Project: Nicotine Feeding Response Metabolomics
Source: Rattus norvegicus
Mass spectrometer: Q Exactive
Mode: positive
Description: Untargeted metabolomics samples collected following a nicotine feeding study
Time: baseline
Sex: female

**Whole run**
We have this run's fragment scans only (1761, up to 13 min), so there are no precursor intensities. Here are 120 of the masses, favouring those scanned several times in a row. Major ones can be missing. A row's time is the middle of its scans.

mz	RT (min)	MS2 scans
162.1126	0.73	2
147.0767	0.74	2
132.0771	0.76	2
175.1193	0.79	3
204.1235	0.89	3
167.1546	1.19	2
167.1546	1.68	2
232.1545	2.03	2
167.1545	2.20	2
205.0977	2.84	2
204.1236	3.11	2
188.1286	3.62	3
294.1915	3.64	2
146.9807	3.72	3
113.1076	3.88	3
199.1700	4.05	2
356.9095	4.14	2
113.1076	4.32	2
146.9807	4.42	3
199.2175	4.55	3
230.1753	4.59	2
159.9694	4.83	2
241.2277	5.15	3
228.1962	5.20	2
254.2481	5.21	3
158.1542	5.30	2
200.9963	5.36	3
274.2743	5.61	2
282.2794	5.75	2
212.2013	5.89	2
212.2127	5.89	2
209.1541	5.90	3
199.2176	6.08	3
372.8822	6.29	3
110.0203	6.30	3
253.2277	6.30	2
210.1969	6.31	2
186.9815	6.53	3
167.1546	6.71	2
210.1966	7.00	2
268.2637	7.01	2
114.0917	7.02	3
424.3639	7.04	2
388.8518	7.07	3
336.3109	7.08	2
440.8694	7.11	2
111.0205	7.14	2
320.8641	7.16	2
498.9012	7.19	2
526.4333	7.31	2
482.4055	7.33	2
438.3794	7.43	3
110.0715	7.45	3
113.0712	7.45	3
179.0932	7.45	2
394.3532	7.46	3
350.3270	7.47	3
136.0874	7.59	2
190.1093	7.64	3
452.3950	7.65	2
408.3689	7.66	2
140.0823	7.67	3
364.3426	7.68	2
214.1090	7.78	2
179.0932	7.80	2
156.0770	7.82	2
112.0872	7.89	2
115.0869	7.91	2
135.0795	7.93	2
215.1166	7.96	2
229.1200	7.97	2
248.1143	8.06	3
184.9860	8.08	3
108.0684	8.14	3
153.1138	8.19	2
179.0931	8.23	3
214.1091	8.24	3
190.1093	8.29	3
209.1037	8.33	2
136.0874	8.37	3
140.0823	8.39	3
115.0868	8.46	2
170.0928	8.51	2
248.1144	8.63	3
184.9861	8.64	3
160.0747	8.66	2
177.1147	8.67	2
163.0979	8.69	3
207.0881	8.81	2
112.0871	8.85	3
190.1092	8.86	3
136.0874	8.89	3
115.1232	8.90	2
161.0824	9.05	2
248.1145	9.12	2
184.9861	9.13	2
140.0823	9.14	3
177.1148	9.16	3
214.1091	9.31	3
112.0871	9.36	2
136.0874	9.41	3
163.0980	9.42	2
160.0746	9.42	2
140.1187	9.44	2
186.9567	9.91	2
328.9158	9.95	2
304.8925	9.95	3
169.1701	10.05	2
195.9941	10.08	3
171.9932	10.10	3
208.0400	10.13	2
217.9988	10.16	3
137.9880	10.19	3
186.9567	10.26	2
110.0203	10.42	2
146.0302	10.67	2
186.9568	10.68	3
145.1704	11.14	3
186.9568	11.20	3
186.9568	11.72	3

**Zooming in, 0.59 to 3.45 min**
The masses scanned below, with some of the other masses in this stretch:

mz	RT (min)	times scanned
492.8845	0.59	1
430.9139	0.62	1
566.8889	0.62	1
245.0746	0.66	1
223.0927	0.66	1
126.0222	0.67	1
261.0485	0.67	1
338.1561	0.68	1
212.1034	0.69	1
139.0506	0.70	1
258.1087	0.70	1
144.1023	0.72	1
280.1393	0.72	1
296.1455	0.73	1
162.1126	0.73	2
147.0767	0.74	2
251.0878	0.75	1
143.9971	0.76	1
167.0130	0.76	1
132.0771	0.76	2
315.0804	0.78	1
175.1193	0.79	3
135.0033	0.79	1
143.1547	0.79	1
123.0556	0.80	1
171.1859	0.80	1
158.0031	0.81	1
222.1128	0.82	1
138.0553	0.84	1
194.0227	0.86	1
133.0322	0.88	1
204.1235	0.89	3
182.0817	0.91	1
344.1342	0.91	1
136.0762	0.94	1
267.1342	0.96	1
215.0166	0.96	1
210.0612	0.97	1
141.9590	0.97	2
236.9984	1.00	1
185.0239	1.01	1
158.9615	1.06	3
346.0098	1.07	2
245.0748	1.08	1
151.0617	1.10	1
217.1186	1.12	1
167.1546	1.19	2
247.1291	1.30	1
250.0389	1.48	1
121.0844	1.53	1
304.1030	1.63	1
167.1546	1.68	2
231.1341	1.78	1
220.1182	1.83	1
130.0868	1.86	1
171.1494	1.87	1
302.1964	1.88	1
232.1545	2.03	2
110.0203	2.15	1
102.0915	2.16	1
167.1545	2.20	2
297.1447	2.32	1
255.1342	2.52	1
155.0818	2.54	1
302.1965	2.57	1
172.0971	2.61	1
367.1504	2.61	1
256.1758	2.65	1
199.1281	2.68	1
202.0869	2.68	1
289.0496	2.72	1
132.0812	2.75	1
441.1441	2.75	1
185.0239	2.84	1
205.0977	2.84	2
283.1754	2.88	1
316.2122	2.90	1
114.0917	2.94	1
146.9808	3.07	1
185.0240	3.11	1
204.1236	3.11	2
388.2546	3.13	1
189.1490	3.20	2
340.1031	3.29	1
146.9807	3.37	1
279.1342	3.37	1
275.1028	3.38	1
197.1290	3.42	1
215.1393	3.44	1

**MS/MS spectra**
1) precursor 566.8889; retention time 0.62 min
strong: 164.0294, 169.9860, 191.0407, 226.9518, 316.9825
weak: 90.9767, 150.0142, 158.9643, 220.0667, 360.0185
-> Reads as salt cluster ion. A better scan would help confirm this.

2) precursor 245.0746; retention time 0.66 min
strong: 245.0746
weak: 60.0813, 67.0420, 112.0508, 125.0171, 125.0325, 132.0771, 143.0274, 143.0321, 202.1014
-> Ion formula C7H14N2NaO6+; adduct and structure open. This ion alone may not settle the call.

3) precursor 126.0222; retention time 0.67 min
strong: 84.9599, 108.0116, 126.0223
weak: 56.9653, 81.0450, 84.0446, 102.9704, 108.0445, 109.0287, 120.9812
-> Ion formula C2H8NO3S+; adduct and structure open.

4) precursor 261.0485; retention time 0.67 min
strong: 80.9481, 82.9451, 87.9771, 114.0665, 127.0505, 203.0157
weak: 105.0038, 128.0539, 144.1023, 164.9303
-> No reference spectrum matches. No formula scored well. Low-mass fragments fit 127.0505 C5H7N2O2+, 114.0665 C4H8N3O+.

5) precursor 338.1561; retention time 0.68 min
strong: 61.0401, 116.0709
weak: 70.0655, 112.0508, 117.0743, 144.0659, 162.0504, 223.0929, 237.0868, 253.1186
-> Likely formula C12H23N3O8 ([M+H]+, ion C12H24N3O8+).
Fragment ions:
- 70.0655 C4H8N+
- 112.0508 C4H6N3O+
- 116.0709 C5H10NO2+
- 223.0929 C7H15N2O6+
- 237.0868 C11H13N2O4+

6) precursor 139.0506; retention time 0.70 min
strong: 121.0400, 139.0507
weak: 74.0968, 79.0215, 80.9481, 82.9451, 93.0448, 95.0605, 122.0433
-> Likely Urocanic acid, O=C(O)C=Cc1cnc[nH]1 (C6H6N2O2, [M+H]+).
Possible structures for C6H6N2O2 [M+H]+ (probability):
- Urocanic acid, O=C(O)C=Cc1cnc[nH]1 (84%)
- none of these (16%)
Fragment ions:
- 93.0448 C5H5N2+ (loss of CH2O2)
- 95.0605 C5H7N2+ (loss of CO2)
- 121.0400 C6H5N2O+ (loss of H2O)
- 139.0507 C6H7N2O2+ precursor

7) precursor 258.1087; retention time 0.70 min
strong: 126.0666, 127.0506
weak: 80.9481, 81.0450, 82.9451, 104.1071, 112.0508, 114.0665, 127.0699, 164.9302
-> Ion formula probably C10H16N3O5+.
Fragment ions:
- 81.0450 C4H5N2+
- 112.0508 C4H6N3O+
- 114.0665 C4H8N3O+
- 126.0666 C5H8N3O+
- 127.0506 C5H7N2O2+

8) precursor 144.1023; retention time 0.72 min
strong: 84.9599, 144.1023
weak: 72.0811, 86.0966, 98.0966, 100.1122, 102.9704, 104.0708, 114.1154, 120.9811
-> Ion formula probably C7H14NO2+.

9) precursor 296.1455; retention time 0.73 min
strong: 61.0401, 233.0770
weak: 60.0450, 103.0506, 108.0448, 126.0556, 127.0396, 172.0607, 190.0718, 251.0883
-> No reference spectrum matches. Formula candidates: C10H22N3O7+ 0.16. Neutral losses: C2H7N to 251.0883. Low-mass fragments fit 126.0556 C6H8NO2+, 103.0506 C3H7N2O2+, 60.0450 C2H6NO+.

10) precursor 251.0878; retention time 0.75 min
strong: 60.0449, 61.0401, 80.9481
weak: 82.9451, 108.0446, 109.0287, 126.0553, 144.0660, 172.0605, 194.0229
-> Ion formula probably C8H15N2O7+.
Fragment ions:
- 60.0449 C2H6NO+
- 108.0446 C6H6NO+
- 109.0287 C6H5O2+
- 126.0553 C6H8NO2+
- 144.0660 C6H10NO3+
- 172.0605 C7H10NO4+ (loss of CH5NO3)

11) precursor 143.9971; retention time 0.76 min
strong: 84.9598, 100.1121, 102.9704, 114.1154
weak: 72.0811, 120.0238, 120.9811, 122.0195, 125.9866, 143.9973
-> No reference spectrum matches. No formula scored well.

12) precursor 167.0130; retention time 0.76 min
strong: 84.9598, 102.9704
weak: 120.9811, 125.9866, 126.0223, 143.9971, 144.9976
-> Reads as inorganic or metal-containing ion.

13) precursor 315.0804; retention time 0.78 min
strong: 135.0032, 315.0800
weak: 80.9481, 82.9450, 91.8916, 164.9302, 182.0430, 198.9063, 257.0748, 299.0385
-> Likely EDTA, O=C(O)CN(CCN(CC(=O)O)CC(=O)O)CC(=O)O (C10H16N2O8, [M+Na]+). A better scan would help confirm this.
Possible structures for C10H16N2O8 [M+Na]+ (probability):
- EDTA, O=C(O)CN(CCN(CC(=O)O)CC(=O)O)CC(=O)O (75%)
- O=CC(O)N(CCN(CC(=O)O)CC(=O)O)CC(=O)O (4%)
- CC(=O)ON(CCN(CC(=O)O)CC(=O)O)CC(=O)O (3%)
- O=COCN(CCN(CC(=O)O)CC(=O)O)CC(=O)O (3%)
- none of these (15%)
Fragment ions:
- 135.0032 C2H3N2O5+
- 182.0430 C6H9NNaO4+
- 257.0748 C8H14N2NaO6+ (loss of C2H2O2)
- 315.0800 C10H16N2NaO8+ precursor

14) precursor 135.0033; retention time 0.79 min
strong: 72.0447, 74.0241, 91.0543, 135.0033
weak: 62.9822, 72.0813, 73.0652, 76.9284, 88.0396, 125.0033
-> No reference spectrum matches. No formula scored well.

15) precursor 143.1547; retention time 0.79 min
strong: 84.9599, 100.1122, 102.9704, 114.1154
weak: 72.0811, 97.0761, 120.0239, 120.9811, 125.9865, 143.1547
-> Likely formula C8H18N2 ([M+H]+, ion C8H19N2+). Much of the strong signal is not assigned to this ion.

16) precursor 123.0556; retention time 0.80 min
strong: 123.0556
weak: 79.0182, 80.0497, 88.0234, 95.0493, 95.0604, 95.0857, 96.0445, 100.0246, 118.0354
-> Likely formula C6H6N2O ([M+H]+, ion C6H7N2O+). Class: Pyridines and derivatives. A better scan would help confirm this.
Possible structures for C6H6N2O [M+H]+ (probability):
- Nicotinamide, NC(=O)c1cccnc1 (35%)
- Isonicotinamide, NC(=O)c1ccncc1 (5%)
- 5H-imidazo[2,1-b][1,3]oxazine, C1=COc2nccn2C1 (4%)
- none of these (56%)
Fragment ions:
- 79.0182 C5H3O+ (loss of CH4N2)
- 80.0497 C5H6N+ (loss of HNCO)
- 95.0604 C5H7N2+ (loss of CO)
- 96.0445 C5H6NO+ (loss of HCN)
- 123.0556 C6H7N2O+ precursor

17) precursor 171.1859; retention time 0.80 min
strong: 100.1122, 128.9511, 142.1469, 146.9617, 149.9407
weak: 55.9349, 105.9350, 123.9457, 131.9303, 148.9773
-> Likely formula C10H22N2 ([M+H]+, ion C10H23N2+). Much of the strong signal is not assigned to this ion.

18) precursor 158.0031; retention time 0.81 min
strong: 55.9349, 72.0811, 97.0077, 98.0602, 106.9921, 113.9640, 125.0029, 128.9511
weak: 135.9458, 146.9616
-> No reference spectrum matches. No formula scored well.

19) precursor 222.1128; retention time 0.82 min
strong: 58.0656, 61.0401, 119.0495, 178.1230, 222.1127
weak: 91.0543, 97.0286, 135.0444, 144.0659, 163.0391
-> Ion formula C12H16NO3+; adduct and structure open.
Fragment ions:
- 58.0656 C3H8N+
- 91.0543 C7H7+
- 97.0286 C5H5O2+
- 119.0495 C8H7O+
- 135.0444 C8H7O2+ (loss of C4H9NO)
- 144.0659 C6H10NO3+ (loss of C6H6)
- 163.0391 C9H7O3+ (loss of C3H9N)
- 178.1230 C11H16NO+ (loss of CO2)
- 222.1127 C12H16NO3+ precursor

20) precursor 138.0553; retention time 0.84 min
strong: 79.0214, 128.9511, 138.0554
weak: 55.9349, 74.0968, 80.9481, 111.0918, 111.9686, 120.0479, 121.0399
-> Ion formula C7H8NO2+; adduct and structure open.

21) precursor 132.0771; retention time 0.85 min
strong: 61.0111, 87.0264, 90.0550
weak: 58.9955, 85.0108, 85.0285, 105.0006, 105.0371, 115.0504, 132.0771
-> Ion formula C4H10N3O2+; adduct and structure open. Much of the strong signal is not assigned to this ion.

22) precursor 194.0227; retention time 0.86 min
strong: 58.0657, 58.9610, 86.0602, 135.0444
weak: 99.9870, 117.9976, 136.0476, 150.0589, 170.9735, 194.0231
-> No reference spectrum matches. No formula scored well. Low-mass fragments fit 86.0602 C4H8NO+, 58.0657 C3H8N+.

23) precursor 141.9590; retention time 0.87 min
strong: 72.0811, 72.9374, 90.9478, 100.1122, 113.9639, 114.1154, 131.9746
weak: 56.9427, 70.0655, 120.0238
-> Reads as inorganic or metal-containing ion.

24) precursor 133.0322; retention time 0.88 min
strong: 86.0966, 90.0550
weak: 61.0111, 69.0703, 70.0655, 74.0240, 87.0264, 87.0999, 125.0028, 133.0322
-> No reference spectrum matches. No formula scored well. Neutral losses: CH2O2 to 87.0264. Low-mass fragments fit 69.0703 C5H9+.

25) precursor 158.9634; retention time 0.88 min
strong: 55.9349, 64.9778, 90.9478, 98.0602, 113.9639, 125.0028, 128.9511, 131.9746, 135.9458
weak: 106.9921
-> Reads as salt cluster ion.

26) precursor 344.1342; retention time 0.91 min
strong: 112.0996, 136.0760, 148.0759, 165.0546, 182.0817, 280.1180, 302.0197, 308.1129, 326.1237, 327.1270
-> [M+H]+ of C15H21NO8; probably N-Fructosyl tyrosine, O=C(O)C(Cc1ccc(O)cc1)NCC1(O)OC(CO)C(O)C1O or a near isomer.
Possible structures for C15H21NO8 [M+H]+ (probability):
- N-Fructosyl tyrosine, O=C(O)C(Cc1ccc(O)cc1)NCC1(O)OC(CO)C(O)C1O (26%)
- N-(1-deoxy-fructopyranos-1-yl)-tyrosine betaine, O=C(O)C(Cc1ccc(O)cc1)NCC1(O)OCC(O)C(O)C1O (10%)
- none of these (64%)
Fragment ions:
- 136.0760 C8H10NO+
- 148.0759 C9H10NO+
- 165.0546 C9H9O3+
- 182.0817 C9H12NO3+
- 280.1180 C14H18NO5+ (loss of CH2O2 + H2O)
- 308.1129 C15H18NO6+ (loss of 2 H2O)
- 326.1237 C15H20NO7+ (loss of H2O)

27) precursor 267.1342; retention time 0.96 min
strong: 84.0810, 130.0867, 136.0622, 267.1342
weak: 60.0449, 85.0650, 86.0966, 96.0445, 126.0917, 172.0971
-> Ion formula C13H19N2O4+; adduct and structure open. Class: Carboxylic acids and derivatives.
Possible structures for C13H18N2O4 [M+H]+ (probability):
- CC(=O)NC(CCCCn1ccc(=O)cc1)C(=O)O (in silico) (12%)
- CC(=O)NC(CCCC[n+]1cccc(O)c1)C(=O)[O-] (in silico) (3%)
- none of these (85%)
Fragment ions:
- 60.0449 C2H6NO+
- 84.0810 C5H10N+
- 85.0650 C5H9O+
- 86.0966 C5H12N+
- 96.0445 C5H6NO+
- 126.0917 C7H12NO+
- 130.0867 C6H12NO2+
- 172.0971 C8H14NO3+ (loss of C5H5NO)
- 267.1342 C13H19N2O4+ precursor

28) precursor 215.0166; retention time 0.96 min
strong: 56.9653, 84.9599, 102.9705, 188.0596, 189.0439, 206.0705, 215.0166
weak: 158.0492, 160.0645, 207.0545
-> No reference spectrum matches. No formula scored well.

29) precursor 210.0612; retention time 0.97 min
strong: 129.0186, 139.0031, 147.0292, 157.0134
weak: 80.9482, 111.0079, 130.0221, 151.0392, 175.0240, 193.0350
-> [M+NH4]+ of Citric acid (C6H8O7); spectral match. O=C(O)CC(O)(CC(=O)O)C(=O)O.
Fragment ions:
- 111.0079 C5H3O3+
- 129.0186 C5H5O4+
- 147.0292 C5H7O5+ (loss of CH5NO2)
- 157.0134 C6H5O5+ (loss of 2 H2O + NH3)
- 175.0240 C6H7O6+ (loss of H2O + NH3)
- 193.0350 C6H9O7+ (loss of NH3)

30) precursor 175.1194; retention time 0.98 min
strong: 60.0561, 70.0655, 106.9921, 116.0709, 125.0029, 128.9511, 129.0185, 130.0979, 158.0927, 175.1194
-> Likely Arginine, NC(N)=NCCCC(N)C(=O)O (C6H14N4O2, [M+H]+).
Possible structures for C6H14N4O2 [M+H]+ (probability):
- Arginine, NC(N)=NCCCC(N)C(=O)O (79%)
- none of these (21%)
Fragment ions:
- 70.0655 C4H8N+
- 116.0709 C5H10NO2+ (piece *CCCC(N)C(=O)O)
- 130.0979 C5H12N3O+ (loss of CH3NO)
- 158.0927 C6H12N3O2+ (loss of NH3)
- 175.1194 C6H15N4O2+ precursor

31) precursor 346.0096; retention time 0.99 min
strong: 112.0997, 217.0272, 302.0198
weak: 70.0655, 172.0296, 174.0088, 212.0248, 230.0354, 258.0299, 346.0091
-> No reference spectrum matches. No formula scored well. Neutral losses: CO2 to 302.0198. Low-mass fragments fit 70.0655 C4H8N+.

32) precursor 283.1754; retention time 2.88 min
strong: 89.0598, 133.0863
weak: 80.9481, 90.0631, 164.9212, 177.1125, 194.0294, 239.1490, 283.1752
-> Hexaethylene glycol, OCCOCCOCCOCCOCCOCCO; C12H26O7, [M+H]+. No standard was run.
Possible structures for C12H26O7 [M+H]+ (probability):
- Hexaethylene glycol, OCCOCCOCCOCCOCCOCCO (96%)
- none of these (4%)
Fragment ions:
- 89.0598 C4H9O2+ (piece *CCOCCO)
- 133.0863 C6H13O3+ (piece *CCOCCOCCO)
- 177.1125 C8H17O4+ (piece *CCOCCOCCOCCO)
- 239.1490 C10H23O6+ (loss of C2H4O)
- 283.1752 C12H27O7+ precursor

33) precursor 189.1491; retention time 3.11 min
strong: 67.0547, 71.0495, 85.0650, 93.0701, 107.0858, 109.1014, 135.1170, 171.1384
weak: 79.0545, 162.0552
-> Likely formula C10H20O3 ([M+H]+, ion C10H21O3+).
Possible structures for C10H20O3 [M+H]+ (probability):
- 10-Hydroxydecanoic acid, O=C(O)CCCCCCCCCO (6%)
- 2,6-Dimethyl-7-octene-2,3,6-triol, C=CC(C)(O)CCC(O)C(C)(C)O (4%)
- none of these (90%)
Fragment ions:
- 67.0547 C5H7+
- 71.0495 C4H7O+
- 79.0545 C6H7+
- 85.0650 C5H9O+
- 93.0701 C7H9+
- 107.0858 C8H11+
- 109.1014 C8H13+
- 135.1170 C10H15+ (loss of 3 H2O)
- 171.1384 C10H19O2+ (loss of H2O)

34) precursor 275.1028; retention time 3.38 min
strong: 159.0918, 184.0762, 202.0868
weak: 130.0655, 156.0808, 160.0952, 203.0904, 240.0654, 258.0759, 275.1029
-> Ion C14H15N2O4+; neutral C14H14N2O4, RDBE 9; structure open.
Fragment ions:
- 130.0655 C9H8N+
- 156.0808 C11H10N+
- 159.0918 C10H11N2+
- 184.0762 C12H10NO+ (loss of C2H5NO3)
- 202.0868 C12H12NO2+ (loss of C2H3NO2)
- 240.0654 C14H10NO3+ (loss of H2O + NH3)
- 258.0759 C14H12NO4+ (loss of NH3)
- 275.1029 C14H15N2O4+ precursor

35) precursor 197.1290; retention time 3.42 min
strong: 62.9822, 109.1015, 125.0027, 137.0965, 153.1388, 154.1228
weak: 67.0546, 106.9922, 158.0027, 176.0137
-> Ion formula C10H17N2O2+; adduct and structure open.
Fragment ions:
- 67.0546 C5H7+
- 109.1015 C8H13+ (loss of C2H4N2O2)
- 137.0965 C9H13O+ (loss of CH4N2O)
- 153.1388 C9H17N2+ (loss of CO2)
- 154.1228 C9H16NO+ (loss of HNCO)

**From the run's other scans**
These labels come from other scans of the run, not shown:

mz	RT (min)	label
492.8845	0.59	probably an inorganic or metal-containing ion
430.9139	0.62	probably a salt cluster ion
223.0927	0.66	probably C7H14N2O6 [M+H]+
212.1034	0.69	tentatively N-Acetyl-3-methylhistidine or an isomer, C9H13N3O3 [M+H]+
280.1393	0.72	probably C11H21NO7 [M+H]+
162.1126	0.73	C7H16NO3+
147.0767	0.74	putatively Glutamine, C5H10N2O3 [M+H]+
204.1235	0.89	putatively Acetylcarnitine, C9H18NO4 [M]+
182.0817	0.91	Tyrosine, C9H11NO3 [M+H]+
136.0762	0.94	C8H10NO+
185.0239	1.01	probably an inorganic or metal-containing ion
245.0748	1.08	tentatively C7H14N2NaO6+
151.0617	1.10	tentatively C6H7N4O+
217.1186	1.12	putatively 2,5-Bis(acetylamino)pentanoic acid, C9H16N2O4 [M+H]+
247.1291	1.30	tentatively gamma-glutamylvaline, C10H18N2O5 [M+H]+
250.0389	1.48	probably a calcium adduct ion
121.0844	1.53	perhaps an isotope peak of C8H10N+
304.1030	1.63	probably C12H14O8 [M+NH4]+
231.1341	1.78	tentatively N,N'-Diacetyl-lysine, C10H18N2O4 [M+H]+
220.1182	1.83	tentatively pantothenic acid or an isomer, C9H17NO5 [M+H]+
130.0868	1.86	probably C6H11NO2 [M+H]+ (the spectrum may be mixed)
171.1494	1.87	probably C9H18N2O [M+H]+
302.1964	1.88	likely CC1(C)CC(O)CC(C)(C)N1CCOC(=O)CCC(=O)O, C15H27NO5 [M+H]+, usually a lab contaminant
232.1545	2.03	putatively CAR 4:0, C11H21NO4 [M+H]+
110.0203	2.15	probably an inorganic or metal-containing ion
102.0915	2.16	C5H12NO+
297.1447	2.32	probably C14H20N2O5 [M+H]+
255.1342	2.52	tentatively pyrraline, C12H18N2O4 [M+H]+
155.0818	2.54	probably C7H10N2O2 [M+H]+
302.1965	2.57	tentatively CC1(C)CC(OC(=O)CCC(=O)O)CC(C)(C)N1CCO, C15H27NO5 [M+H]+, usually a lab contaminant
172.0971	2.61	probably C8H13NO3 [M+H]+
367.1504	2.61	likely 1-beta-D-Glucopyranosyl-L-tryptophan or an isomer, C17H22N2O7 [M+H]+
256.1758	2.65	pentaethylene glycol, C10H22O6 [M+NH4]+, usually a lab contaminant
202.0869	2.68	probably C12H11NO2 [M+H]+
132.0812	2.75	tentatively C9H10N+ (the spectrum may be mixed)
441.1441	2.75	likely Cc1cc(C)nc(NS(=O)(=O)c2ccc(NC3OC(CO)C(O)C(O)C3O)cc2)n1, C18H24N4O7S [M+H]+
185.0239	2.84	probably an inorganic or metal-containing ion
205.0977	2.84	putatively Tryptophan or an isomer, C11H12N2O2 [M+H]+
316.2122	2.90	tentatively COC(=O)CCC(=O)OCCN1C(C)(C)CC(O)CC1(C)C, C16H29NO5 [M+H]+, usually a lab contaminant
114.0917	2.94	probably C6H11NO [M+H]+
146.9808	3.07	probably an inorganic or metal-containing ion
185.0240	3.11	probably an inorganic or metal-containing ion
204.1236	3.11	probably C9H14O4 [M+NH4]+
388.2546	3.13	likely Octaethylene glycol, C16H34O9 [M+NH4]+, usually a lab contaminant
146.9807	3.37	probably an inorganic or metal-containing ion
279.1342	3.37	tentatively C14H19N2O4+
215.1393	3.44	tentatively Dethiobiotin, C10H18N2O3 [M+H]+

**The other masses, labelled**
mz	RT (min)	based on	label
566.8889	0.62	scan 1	probably a salt cluster ion
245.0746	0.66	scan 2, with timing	probably [M+Na]+ of the molecule that gives 223.0927 (C7H14N2O6)
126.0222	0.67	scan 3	probably C2H8NO3S+
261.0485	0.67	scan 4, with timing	probably [M+K]+ of the molecule that gives 223.0927 (C7H14N2O6)
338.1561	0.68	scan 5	probably C12H23N3O8 [M+H]+
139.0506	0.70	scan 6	likely Urocanic acid, C6H6N2O2 [M+H]+
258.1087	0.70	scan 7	tentatively C10H16N3O5+
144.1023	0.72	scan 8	tentatively C7H14NO2+
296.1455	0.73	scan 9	not assigned
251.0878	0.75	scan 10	tentatively C8H15N2O7+
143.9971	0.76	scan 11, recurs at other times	not assigned (perhaps background, or a peak's tail)
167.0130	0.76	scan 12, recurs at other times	probably an inorganic or metal-containing ion (perhaps background, or a peak's tail)
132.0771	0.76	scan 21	probably C4H10N3O2+ (the spectrum may be mixed)
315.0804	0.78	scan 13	likely EDTA, C10H16N2O8 [M+Na]+, usually a lab contaminant
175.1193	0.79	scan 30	likely Arginine, C6H14N4O2 [M+H]+
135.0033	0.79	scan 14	not assigned
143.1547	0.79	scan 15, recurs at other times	probably C8H18N2 [M+H]+ (the spectrum may be mixed) (perhaps background, or a peak's tail)
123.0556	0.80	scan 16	probably C6H6N2O [M+H]+
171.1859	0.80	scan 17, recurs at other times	probably C10H22N2 [M+H]+ (the spectrum may be mixed) (perhaps background, or a peak's tail)
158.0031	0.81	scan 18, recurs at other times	not assigned (perhaps background, or a peak's tail)
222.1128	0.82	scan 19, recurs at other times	C12H16NO3+ (perhaps background, or a peak's tail)
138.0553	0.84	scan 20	probably C7H8NO2+
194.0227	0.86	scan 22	not assigned
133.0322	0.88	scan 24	not assigned
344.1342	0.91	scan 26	likely N-Fructosyl tyrosine or an isomer, C15H21NO8 [M+H]+
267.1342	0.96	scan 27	C13H19N2O4+
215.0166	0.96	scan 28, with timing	probably [M+Na]+ of the molecule that gives 210.0612 (putatively Citric acid)
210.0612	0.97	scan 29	putatively Citric acid, C6H8O7 [M+NH4]+
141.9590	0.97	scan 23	probably an inorganic or metal-containing ion
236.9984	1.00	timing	probably [M+2Na-H]+ of the molecule that gives 210.0612 (putatively Citric acid)
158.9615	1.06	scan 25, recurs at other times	probably a salt cluster ion (perhaps background, or a peak's tail)
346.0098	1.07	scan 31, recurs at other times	not assigned (perhaps background, or a peak's tail)
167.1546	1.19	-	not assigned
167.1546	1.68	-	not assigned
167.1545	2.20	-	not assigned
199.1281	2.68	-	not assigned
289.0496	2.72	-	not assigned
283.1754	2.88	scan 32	Hexaethylene glycol, C12H26O7 [M+H]+, usually a lab contaminant
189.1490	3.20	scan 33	probably C10H20O3 [M+H]+
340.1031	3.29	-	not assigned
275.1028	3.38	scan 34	C14H15N2O4+
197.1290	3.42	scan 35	C10H17N2O2+

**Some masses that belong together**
- At 0.66 min, 3 masses probably come from one molecule, C7H14N2O6: 223.0927 [M+H]+, 245.0746 [M+Na]+ and 261.0485 [M+K]+.
- At 0.97 min, 3 masses probably come from one molecule, putatively Citric acid (C6H8O7): 210.0612 [M+NH4]+, 215.0166 [M+Na]+ and 236.9984 [M+2Na-H]+.